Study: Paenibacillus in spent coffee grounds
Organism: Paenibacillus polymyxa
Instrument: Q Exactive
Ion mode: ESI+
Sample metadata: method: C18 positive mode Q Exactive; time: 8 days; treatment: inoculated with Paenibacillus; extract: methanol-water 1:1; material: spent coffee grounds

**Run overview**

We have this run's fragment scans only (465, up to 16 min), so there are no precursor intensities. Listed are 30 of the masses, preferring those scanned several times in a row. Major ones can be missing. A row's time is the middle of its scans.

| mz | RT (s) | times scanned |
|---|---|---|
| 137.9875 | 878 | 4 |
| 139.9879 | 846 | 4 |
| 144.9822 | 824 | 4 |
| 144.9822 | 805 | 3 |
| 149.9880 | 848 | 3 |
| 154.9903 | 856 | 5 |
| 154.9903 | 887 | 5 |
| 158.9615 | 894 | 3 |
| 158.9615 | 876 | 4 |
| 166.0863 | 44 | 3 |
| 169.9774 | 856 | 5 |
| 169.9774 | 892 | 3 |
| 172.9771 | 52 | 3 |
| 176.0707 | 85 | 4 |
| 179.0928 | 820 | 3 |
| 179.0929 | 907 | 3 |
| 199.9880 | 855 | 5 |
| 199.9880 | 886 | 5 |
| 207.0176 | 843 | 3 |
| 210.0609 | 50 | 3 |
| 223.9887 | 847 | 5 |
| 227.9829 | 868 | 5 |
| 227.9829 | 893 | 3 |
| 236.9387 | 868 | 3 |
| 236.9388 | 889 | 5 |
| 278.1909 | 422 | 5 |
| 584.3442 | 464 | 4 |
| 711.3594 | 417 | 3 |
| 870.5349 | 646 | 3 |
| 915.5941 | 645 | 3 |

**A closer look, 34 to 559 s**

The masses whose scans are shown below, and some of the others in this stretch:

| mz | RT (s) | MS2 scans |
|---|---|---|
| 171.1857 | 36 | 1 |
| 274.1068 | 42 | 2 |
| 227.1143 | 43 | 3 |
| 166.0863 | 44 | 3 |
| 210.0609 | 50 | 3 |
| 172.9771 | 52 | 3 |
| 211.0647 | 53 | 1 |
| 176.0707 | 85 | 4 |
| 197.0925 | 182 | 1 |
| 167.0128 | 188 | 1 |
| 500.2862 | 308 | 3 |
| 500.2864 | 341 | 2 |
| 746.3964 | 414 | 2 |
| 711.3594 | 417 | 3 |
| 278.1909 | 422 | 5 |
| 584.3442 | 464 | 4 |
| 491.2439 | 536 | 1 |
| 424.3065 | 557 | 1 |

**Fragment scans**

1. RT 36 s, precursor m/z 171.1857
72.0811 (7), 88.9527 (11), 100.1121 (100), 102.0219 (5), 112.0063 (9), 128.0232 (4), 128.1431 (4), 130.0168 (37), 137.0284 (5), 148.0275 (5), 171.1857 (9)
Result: Ion formula probably C10H23N2+. (p = 0.75).
Fragment ions: 171.1857 C10H23N2+ (precursor); 128.1431 C8H18N+ (loss of C2H5N); 100.1121 C6H14N+ (loss of C4H9N); 72.0811 C4H10N+ (loss of C6H13N)

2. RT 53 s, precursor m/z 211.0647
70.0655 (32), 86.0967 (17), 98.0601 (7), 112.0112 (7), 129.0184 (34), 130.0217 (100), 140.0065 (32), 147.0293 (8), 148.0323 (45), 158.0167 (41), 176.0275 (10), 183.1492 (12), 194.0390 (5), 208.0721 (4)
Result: Ion formula C6H12NO7+; adduct and structure open. The selected precursor is its M+1 isotope peak.

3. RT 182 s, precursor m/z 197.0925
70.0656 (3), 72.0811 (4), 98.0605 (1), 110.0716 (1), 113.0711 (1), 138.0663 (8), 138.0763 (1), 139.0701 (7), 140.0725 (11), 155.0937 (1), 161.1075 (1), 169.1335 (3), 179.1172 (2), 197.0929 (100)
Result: Low-mass fragments fit 138.0663 C6H8N3O+, 113.0711 C5H9N2O+, 98.0605 C5H8NO+, 72.0811 C4H10N+, 70.0656 C4H8N+. Possible markers: 70.0656 (proline immonium).

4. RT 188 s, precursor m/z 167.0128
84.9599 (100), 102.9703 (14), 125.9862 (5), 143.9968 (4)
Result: Reads as inorganic or metal-containing ion. (p = 0.80)

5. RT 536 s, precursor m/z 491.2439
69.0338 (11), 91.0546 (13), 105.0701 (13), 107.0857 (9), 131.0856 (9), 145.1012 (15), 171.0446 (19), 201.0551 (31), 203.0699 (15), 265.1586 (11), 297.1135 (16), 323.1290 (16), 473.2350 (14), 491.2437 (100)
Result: Ion formula probably C30H35O6+. (p = 0.56).
Fragment ions: 491.2437 C30H35O6+ (precursor); 323.1290 C20H19O4+ (loss of C10H16O2); 265.1586 C19H21O+; 203.0699 C12H11O3+; 201.0551 C12H9O3+; 171.0446 C11H7O2+; 145.1012 C11H13+; 131.0856 C10H11+; 107.0857 C8H11+; 105.0701 C8H9+; 91.0546 C7H7+; 69.0338 C4H5O+

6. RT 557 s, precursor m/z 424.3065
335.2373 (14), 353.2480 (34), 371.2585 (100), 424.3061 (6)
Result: [M+NH4]+ of C24H38O5; best candidate, uncertain: 3-Dehydrocholic acid, CC(CCC(=O)O)C1CCC2C3C(O)CC4CC(=O)CCC4(C)C3CC(O)C12C. (p = 0.68).
Candidates for C24H38O5 [M+NH4]+, with the chance of each: 3-Dehydrocholic acid, CC(CCC(=O)O)C1CCC2C3C(O)CC4CC(=O)CCC4(C)C3CC(O)C12C: 0.68; not listed: 0.32
Fragment ions: 424.3061 C24H42NO5+ (precursor); 371.2585 C24H35O3+ (loss of 2 H2O + NH3); 353.2480 C24H33O2+; 335.2373 C24H31O+

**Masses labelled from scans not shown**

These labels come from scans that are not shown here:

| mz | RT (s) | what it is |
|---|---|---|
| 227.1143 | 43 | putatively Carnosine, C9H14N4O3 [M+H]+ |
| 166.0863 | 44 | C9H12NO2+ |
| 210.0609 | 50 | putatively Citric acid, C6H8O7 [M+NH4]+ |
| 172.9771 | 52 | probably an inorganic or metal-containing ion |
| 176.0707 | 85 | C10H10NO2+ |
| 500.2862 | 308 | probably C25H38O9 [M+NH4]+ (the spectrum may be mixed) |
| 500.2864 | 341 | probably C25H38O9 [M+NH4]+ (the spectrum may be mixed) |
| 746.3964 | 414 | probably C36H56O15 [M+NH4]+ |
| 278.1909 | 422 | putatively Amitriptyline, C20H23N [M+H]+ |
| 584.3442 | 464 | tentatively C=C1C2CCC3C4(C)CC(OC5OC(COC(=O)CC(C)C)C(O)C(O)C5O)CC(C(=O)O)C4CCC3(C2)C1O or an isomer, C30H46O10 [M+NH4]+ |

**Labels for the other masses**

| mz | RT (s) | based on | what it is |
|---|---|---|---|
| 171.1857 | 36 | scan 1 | tentatively C10H23N2+ |
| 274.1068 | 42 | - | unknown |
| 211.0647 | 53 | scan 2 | perhaps an isotope peak of C6H12NO7+ |
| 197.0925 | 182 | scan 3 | unknown |
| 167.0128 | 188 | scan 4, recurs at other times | probably an inorganic or metal-containing ion (perhaps background, or a peak's tail) |
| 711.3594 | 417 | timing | probably [M+H-H2O]+ of the molecule that gives 746.3964 (C36H56O15) |
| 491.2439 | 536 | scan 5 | tentatively C30H35O6+ |
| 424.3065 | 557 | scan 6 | tentatively 3-Dehydrocholic acid, C24H38O5 [M+NH4]+ |

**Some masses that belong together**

- At 414 s, 2 masses probably come from one molecule, C36H56O15: 746.3964 [M+NH4]+ and 711.3594 [M+H-H2O]+.